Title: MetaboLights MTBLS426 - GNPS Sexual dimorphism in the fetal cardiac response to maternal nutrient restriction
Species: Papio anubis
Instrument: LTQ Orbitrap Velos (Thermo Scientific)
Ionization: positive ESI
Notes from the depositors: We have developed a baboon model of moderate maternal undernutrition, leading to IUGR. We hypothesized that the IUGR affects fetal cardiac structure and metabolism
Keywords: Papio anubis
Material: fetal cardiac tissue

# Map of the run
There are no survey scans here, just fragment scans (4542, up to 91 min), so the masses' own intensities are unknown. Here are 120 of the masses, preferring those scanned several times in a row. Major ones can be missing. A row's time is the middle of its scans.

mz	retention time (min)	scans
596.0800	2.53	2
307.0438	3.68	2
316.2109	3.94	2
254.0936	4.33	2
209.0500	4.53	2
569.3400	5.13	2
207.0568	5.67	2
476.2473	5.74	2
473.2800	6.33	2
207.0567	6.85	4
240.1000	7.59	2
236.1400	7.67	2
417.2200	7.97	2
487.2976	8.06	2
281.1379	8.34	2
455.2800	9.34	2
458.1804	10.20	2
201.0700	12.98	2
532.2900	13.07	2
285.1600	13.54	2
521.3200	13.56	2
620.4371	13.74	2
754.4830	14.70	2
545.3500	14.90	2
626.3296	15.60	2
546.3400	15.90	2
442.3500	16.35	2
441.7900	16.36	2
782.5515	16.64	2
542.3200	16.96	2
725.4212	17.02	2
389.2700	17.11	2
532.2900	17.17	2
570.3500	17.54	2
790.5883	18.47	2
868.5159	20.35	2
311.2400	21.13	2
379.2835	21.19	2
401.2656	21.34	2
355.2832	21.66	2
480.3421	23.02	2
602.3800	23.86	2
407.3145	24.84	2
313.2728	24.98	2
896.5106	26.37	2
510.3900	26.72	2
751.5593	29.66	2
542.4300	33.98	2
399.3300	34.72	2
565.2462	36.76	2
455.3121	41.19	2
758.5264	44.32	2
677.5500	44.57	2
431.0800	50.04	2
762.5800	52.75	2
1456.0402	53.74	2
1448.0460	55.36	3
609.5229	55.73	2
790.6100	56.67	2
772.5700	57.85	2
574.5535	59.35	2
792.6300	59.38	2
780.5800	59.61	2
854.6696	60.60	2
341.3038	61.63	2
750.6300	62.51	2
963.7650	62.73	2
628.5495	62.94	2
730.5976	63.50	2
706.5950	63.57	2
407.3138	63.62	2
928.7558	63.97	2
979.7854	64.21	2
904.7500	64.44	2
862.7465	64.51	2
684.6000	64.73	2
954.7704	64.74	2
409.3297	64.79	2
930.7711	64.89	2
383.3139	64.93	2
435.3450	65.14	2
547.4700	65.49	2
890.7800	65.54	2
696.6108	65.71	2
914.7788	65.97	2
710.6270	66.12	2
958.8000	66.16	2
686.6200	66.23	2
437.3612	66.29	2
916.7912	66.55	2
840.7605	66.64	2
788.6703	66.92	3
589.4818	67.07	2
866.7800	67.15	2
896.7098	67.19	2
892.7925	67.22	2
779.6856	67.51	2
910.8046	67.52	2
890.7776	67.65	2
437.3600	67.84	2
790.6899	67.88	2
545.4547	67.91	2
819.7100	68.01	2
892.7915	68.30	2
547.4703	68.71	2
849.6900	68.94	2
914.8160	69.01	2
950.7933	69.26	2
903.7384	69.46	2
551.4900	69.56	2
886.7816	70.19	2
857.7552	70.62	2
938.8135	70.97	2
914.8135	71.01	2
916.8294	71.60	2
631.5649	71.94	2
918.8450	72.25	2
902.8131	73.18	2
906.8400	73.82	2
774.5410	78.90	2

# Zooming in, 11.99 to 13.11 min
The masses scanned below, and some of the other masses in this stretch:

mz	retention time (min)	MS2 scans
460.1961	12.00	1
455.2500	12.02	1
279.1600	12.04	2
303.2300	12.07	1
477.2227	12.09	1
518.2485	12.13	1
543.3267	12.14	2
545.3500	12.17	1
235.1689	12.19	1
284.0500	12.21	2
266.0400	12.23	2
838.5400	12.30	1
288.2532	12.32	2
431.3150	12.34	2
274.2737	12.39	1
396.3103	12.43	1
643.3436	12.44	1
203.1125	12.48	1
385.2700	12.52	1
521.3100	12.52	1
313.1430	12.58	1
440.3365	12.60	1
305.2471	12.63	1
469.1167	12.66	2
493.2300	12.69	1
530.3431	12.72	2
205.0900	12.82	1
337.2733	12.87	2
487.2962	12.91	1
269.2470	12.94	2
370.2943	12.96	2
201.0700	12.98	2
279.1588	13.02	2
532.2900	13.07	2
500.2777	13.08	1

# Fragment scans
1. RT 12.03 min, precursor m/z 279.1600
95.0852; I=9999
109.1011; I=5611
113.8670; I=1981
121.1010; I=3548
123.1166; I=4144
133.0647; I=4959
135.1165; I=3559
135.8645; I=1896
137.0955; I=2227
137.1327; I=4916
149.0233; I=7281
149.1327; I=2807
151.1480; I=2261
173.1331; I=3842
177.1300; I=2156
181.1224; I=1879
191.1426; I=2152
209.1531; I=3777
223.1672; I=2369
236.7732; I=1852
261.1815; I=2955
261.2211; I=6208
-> Likely formula C16H22O4 ([M+H]+, ion C16H23O4+). Estimated probability 0.94.
Peak formulas, by exact mass: 209.1531 C13H21O2+ (C3H2O2 lost); 191.1426 C13H19O+ (C3H4O3 lost); 181.1224 C11H17O2+ (C5H6O2 lost); 173.1331 C13H17+; 151.1480 C11H19+; 149.1327 C11H17+; 149.0233 C8H5O3+; 137.1327 C10H17+; 137.0955 C9H13O+; 135.1165 C10H15+; 133.0647 C9H9O+; 123.1166 C9H15+; 121.1010 C9H13+; 109.1011 C8H13+; 95.0852 C7H11+

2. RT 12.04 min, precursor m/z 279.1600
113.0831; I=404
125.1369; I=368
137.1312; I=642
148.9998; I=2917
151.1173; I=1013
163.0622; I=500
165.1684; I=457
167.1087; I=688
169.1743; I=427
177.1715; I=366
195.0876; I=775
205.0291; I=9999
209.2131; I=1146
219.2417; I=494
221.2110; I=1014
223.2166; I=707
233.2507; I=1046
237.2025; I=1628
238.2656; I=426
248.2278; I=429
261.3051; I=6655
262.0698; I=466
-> Composition C16H23O4+; not identified further. This scan alone may not settle the call. Much of the strong signal is not assigned to this ion.

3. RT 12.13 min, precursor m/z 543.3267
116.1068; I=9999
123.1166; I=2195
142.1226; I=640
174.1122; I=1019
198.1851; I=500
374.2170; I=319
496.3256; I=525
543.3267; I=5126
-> Fragments with one fitting formula: 142.1226 C8H16NO+, 123.1166 C9H15+. Tentative formulas, best first: C27H47N2O9+, score 0.33.

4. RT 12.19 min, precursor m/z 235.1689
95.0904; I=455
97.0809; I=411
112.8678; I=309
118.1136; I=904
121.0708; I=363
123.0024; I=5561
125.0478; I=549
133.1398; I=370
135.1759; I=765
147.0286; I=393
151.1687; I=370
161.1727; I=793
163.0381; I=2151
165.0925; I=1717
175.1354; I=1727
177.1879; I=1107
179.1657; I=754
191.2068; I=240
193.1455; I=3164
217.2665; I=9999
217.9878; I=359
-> Tentative composition C15H23O2+. This scan alone may not settle the call. Much of the strong signal is not assigned to this ion.

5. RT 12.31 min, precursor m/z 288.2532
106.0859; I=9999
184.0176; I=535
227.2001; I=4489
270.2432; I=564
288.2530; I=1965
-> Likely Lauryl diethanolamide, CCCCCCCCCCCC(=O)N(CCO)CCO or a close isomer (C16H33NO3, [M+H]+). Estimated probability 0.83.
Peak formulas, by exact mass: 288.2530 precursor; 270.2432 C16H32NO2+ (H2O lost); 227.2001 C14H27O2+ (C2H7NO lost); 106.0859 C4H12NO2+
Structure candidates for C16H33NO3 [M+H]+, most likely first: Lauryl diethanolamide, CCCCCCCCCCCC(=O)N(CCO)CCO: 0.43; none of these: 0.57

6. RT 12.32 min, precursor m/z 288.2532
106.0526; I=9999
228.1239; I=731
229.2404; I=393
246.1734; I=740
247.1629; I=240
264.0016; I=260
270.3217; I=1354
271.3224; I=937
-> Tentative composition C16H34NO3+. This scan alone may not settle the call. Much of the strong signal is not assigned to this ion.

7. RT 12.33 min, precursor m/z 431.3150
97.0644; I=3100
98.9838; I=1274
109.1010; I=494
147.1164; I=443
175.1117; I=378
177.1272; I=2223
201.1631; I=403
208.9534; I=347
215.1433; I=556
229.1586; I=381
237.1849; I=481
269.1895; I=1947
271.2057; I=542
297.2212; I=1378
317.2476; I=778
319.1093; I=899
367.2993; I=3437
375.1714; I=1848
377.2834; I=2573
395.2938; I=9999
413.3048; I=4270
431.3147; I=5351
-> Level 3: C27H42O4 | [M+H]+ | CC(CCCC(C)C1CCC2C3C(O)CC4=CC(=O)CCC4(C)C3CCC12C)C(=O)O or isomer.
Peak formulas, by exact mass: 431.3147 precursor; 413.3048 C27H41O3+ (H2O lost); 395.2938 C27H39O2+ (2 H2O lost); 377.2834 C27H37O+ (3 H2O lost); 367.2993 C26H39O+ (CH2O2 + H2O lost); 317.2476 C21H33O2+; 297.2212 C21H29O+; 271.2057 C19H27O+; 269.1895 C19H25O+; 237.1849 C15H25O2+; 229.1586 C16H21O+; 215.1433 C15H19O+; 201.1631 C15H21+; 177.1272 C12H17O+; 175.1117 C12H15O+; 147.1164 C11H15+; 109.1010 C8H13+; 97.0644 C6H9O+

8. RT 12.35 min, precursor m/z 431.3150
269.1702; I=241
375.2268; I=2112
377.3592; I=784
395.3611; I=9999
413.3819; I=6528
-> Composition C27H43O4+; not identified further. This scan alone may not settle the call. Much of the strong signal is not assigned to this ion.

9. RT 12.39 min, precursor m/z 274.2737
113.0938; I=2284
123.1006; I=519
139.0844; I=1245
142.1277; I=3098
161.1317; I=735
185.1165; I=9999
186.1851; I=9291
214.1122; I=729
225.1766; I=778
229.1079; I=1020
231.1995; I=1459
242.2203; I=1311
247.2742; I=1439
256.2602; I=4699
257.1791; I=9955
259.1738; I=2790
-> Composition C16H36NO2+; not identified further. Much of the strong signal is not assigned to this ion.

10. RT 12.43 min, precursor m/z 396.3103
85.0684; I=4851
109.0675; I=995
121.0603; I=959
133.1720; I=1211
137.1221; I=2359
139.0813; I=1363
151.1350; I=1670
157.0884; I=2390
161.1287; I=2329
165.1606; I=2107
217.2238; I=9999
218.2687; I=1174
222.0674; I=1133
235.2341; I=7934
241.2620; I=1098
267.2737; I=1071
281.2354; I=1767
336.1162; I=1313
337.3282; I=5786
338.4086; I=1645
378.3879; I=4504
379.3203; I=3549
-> Tentative composition C23H42NO4+. Much of the strong signal is not assigned to this ion.

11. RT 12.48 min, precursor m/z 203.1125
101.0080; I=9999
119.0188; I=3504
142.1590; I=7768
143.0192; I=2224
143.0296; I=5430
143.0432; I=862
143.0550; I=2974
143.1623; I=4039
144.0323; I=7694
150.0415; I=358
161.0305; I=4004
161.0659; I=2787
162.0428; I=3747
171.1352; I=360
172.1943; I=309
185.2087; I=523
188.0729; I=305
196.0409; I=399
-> Precursor loses C3H6 to 161.0659.

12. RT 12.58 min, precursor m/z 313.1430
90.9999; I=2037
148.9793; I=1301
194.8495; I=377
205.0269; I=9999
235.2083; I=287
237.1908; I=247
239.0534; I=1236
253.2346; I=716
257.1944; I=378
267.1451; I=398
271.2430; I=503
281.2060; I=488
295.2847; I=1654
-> Composition C19H21O4+; not identified further. This scan alone may not settle the call. Much of the strong signal is not assigned to this ion.

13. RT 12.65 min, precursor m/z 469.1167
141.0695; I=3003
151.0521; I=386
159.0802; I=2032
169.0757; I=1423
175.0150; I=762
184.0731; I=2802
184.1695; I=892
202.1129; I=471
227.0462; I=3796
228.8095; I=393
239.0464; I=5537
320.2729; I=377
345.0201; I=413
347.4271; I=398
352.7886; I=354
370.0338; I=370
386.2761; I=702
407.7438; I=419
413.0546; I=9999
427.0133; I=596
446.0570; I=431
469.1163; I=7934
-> Precursor loses C4H8 to 413.0546. Fragments with one fitting formula: 141.0695 C11H9+.

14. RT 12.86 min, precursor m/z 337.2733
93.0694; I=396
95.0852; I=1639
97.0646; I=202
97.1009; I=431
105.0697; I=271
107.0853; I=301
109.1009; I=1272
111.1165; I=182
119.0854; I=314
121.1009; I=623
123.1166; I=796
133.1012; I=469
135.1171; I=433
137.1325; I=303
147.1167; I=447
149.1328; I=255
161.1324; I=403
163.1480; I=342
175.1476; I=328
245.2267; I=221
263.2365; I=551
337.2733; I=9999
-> Composition C21H37O3+; not identified further. Estimated probability 1.00.
Peak formulas, by exact mass: 337.2733 precursor; 263.2365 C18H31O+ (C3H6O2 lost); 245.2267 C18H29+ (C3H8O3 lost); 175.1476 C13H19+; 163.1480 C12H19+; 161.1324 C12H17+; 149.1328 C11H17+; 147.1167 C11H15+; 137.1325 C10H17+; 135.1171 C10H15+; 133.1012 C10H13+; 123.1166 C9H15+; 121.1009 C9H13+; 119.0854 C9H11+; 111.1165 C8H15+; 109.1009 C8H13+; 107.0853 C8H11+; 105.0697 C8H9+; 97.1009 C7H13+; 97.0646 C6H9O+; 95.0852 C7H11+; 93.0694 C7H9+

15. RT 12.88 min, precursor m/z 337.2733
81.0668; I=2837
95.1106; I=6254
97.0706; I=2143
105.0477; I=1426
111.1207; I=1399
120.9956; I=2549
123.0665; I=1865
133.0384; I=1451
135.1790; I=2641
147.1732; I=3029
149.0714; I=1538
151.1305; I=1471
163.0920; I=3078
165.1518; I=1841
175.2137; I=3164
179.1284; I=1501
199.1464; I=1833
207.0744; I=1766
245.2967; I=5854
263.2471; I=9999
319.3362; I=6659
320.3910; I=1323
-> Composition C21H37O3+; not identified further. This scan alone may not settle the call. Much of the strong signal is not assigned to this ion.

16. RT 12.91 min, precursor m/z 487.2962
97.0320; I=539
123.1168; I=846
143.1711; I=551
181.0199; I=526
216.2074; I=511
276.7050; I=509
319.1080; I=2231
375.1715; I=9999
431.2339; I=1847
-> Likely formula C29H43O4P ([M+H]+, ion C29H44O4P+). Estimated probability 0.90.
Peak formulas, by exact mass: 431.2339 C25H36O4P+ (C4H8 lost); 375.1715 C21H28O4P+; 319.1080 C17H20O4P+; 123.1168 C9H15+
Structure candidates for C29H43O4P [M+H]+, most likely first: CC(C)(C)c1cc2c(c(C(C)(C)C)c1)OP(=O)(O)Oc1c(cc(C(C)(C)C)cc1C(C)(C)C)C2: 0.32; CC(C)(C)c1ccc2c(C(C)(C)C)c1Cc1c(C(C)(C)C)ccc(c1C(C)(C)C)OP(=O)(O)O2: 0.04; COP1(=O)Oc2c(cc(C(C)(C)C)cc2C(C)(C)C)-c2cc(C(C)(C)C)cc(C(C)(C)C)c2O1: 0.04; CC(C)(C)c1cc2c(c(C(C)(C)C)c1)Cc1c(cc(C(C)(C)C)cc1C(C)(C)C)OP(=O)(O)O2: 0.04; none of these: 0.56

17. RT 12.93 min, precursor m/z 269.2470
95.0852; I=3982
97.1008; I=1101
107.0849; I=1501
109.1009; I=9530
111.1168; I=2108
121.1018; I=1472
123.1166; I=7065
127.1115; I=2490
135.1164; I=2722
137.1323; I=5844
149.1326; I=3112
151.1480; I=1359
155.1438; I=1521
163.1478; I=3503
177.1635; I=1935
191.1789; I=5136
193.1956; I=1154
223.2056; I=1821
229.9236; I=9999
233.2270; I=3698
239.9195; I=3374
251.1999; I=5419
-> Likely formula C17H32O2 ([M+H]+, ion C17H33O2+). Estimated probability 0.79.
Peak formulas, by exact mass: 233.2270 C17H29+ (2 H2O lost); 223.2056 C15H27O+ (C2H6O lost); 193.1956 C14H25+ (C3H8O2 lost); 191.1789 C14H23+; 155.1438 C10H19O+; 151.1480 C11H19+; 137.1323 C10H17+; 135.1164 C10H15+; 127.1115 C8H15O+; 123.1166 C9H15+; 121.1018 C9H13+; 111.1168 C8H15+; 109.1009 C8H13+; 107.0849 C8H11+; 97.1008 C7H13+; 95.0852 C7H11+

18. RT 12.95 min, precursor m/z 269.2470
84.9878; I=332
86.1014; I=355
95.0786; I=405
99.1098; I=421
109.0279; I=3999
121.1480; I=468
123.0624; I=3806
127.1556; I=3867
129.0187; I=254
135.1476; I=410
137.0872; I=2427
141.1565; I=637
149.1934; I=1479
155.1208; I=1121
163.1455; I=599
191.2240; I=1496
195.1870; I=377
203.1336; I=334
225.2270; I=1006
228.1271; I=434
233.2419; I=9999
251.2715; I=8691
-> Composition C17H33O2+; not identified further. This scan alone may not settle the call. Much of the strong signal is not assigned to this ion.

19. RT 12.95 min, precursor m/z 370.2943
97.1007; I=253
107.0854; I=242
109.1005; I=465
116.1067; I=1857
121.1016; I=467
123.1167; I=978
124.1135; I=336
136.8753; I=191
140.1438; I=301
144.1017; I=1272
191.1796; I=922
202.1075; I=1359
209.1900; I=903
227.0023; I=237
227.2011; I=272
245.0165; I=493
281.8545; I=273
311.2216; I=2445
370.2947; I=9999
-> Composition C21H40NO4+; not identified further. Estimated probability 1.00. Class: Fatty Acyls.
Peak formulas, by exact mass: 370.2947 precursor; 311.2216 C18H31O4+ (C3H9N lost); 227.2011 C14H27O2+; 209.1900 C14H25O+; 202.1075 C9H16NO4+; 191.1796 C14H23+; 144.1017 C7H14NO2+; 140.1438 C9H18N+; 123.1167 C9H15+; 121.1016 C9H13+; 116.1067 C6H14NO+; 109.1005 C8H13+; 107.0854 C8H11+; 97.1007 C7H13+

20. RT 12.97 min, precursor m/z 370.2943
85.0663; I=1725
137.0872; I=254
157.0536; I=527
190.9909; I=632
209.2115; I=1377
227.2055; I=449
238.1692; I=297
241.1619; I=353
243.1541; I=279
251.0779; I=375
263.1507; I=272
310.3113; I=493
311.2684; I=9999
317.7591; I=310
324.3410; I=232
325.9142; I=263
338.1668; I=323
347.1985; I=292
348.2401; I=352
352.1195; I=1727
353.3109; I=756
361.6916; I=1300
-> Tentative composition C21H40NO4+. Much of the strong signal is not assigned to this ion.

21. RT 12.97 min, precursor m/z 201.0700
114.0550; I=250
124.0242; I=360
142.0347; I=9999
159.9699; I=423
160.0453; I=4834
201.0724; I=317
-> Reads as magnesium adduct ion (MgC6H13N2O4+). Estimated probability 0.81.

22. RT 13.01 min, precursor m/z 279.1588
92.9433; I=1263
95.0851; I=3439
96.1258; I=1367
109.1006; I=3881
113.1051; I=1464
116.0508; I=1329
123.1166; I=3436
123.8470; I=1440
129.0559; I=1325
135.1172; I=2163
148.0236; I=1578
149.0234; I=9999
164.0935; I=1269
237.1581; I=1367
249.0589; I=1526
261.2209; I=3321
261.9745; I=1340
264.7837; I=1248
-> Likely formula C16H22O4 ([M+H]+, ion C16H23O4+). Estimated probability 0.82. Class: Benzene and substituted derivatives.
Peak formulas, by exact mass: 149.0234 C8H5O3+; 135.1172 C10H15+; 123.1166 C9H15+; 109.1006 C8H13+; 95.0851 C7H11+
Structure candidates for C16H22O4 [M+H]+, most likely first: Dibutyl phthalate, CCCCOC(=O)c1ccccc1C(=O)OCCCC: 0.12; Octyl hydrogen phthalate, CCCCCCCCOC(=O)c1ccccc1C(=O)O: 0.03; none of these: 0.85

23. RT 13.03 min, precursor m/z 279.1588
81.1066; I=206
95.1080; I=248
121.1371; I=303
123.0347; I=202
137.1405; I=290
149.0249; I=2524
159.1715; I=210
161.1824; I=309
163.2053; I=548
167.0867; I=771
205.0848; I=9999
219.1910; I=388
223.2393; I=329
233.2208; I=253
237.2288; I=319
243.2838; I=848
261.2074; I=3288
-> Likely formula C16H22O4 ([M+H]+, ion C16H23O4+). Estimated probability 0.83.
Peak formulas, by exact mass: 205.0848 C12H13O3+ (C4H10O lost)
Structure candidates for C16H22O4 [M+H]+, most likely first: Dibutyl phthalate, CCCCOC(=O)c1ccccc1C(=O)OCCCC: 0.33; Butyl isobutyl phthalate, CCCCOC(=O)c1ccccc1C(=O)OCC(C)C: 0.04; none of these: 0.63

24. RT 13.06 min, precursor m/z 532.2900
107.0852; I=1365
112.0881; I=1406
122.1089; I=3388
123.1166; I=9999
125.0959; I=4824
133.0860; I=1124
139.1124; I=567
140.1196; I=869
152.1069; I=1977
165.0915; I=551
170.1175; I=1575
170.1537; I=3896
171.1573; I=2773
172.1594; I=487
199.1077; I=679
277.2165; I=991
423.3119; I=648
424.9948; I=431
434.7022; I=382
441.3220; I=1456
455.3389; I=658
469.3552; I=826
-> Fragments with one fitting formula: 170.1175 C9H16NO2+, 165.0915 C10H13O2+, 152.1069 C9H14NO+, 139.1124 C9H15O+, 133.0860 C6H13O3+, 123.1166 C9H15+, 107.0852 C8H11+. Tentative formulas, best first: C29H42NO8+, score 0.32.

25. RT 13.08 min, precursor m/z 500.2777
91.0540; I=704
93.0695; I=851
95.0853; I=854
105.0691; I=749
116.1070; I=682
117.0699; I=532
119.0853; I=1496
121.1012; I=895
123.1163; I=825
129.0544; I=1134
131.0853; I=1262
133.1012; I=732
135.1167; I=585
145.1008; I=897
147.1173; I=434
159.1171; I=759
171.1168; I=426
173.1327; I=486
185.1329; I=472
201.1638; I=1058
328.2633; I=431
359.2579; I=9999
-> lysophosphatidylethanolamine; LPE 20:5; C25H42NO7P; [M+H]+.
Peak formulas, by exact mass: 359.2579 C23H35O3+; 328.2633 C22H34NO+; 201.1638 C15H21+; 185.1329 C14H17+; 173.1327 C13H17+; 171.1168 C13H15+; 159.1171 C12H15+; 147.1173 C11H15+; 145.1008 C11H13+; 135.1167 C10H15+; 133.1012 C10H13+; 131.0853 C10H11+; 129.0544 C6H9O3+; 123.1163 C9H15+; 121.1012 C9H13+; 119.0853 C9H11+; 117.0699 C9H9+; 116.1070 C6H14NO+; 105.0691 C8H9+; 95.0853 C7H11+; 93.0695 C7H9+; 91.0540 C7H7+

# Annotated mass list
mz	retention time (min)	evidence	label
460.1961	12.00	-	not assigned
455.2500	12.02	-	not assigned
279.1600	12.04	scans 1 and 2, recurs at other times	probably C16H22O4 [M+H]+ (perhaps background, or a peak's tail)
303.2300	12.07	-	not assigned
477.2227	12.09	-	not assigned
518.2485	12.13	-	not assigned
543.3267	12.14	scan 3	not assigned
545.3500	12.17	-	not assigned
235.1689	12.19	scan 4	tentatively C15H23O2+ (the spectrum may be mixed)
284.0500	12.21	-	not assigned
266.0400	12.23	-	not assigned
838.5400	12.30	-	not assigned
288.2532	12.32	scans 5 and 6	likely Lauryl diethanolamide or an isomer, C16H33NO3 [M+H]+, usually a lab contaminant
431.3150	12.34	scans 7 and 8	tentatively CC(CCCC(C)C1CCC2C3C(O)CC4=CC(=O)CCC4(C)C3CCC12C)C(=O)O or an isomer, C27H42O4 [M+H]+
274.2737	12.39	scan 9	probably C16H36NO2+ (the spectrum may be mixed)
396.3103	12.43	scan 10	tentatively C23H42NO4+ (the spectrum may be mixed)
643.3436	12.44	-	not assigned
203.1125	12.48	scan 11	not assigned
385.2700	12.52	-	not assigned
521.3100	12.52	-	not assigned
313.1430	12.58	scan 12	probably C19H21O4+ (the spectrum may be mixed)
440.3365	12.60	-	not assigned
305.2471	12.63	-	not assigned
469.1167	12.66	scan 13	not assigned
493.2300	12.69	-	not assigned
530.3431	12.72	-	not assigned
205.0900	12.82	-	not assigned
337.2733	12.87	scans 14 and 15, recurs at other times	C21H37O3+ (perhaps background, or a peak's tail)
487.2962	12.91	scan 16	probably C29H43O4P [M+H]+
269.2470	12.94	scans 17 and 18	probably C17H32O2 [M+H]+
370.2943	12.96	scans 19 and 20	C21H40NO4+
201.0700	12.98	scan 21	probably a magnesium adduct ion
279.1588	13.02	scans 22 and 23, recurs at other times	probably C16H22O4 [M+H]+ (perhaps background, or a peak's tail)
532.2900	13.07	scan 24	not assigned
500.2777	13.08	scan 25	LPE 20:5, C25H42NO7P [M+H]+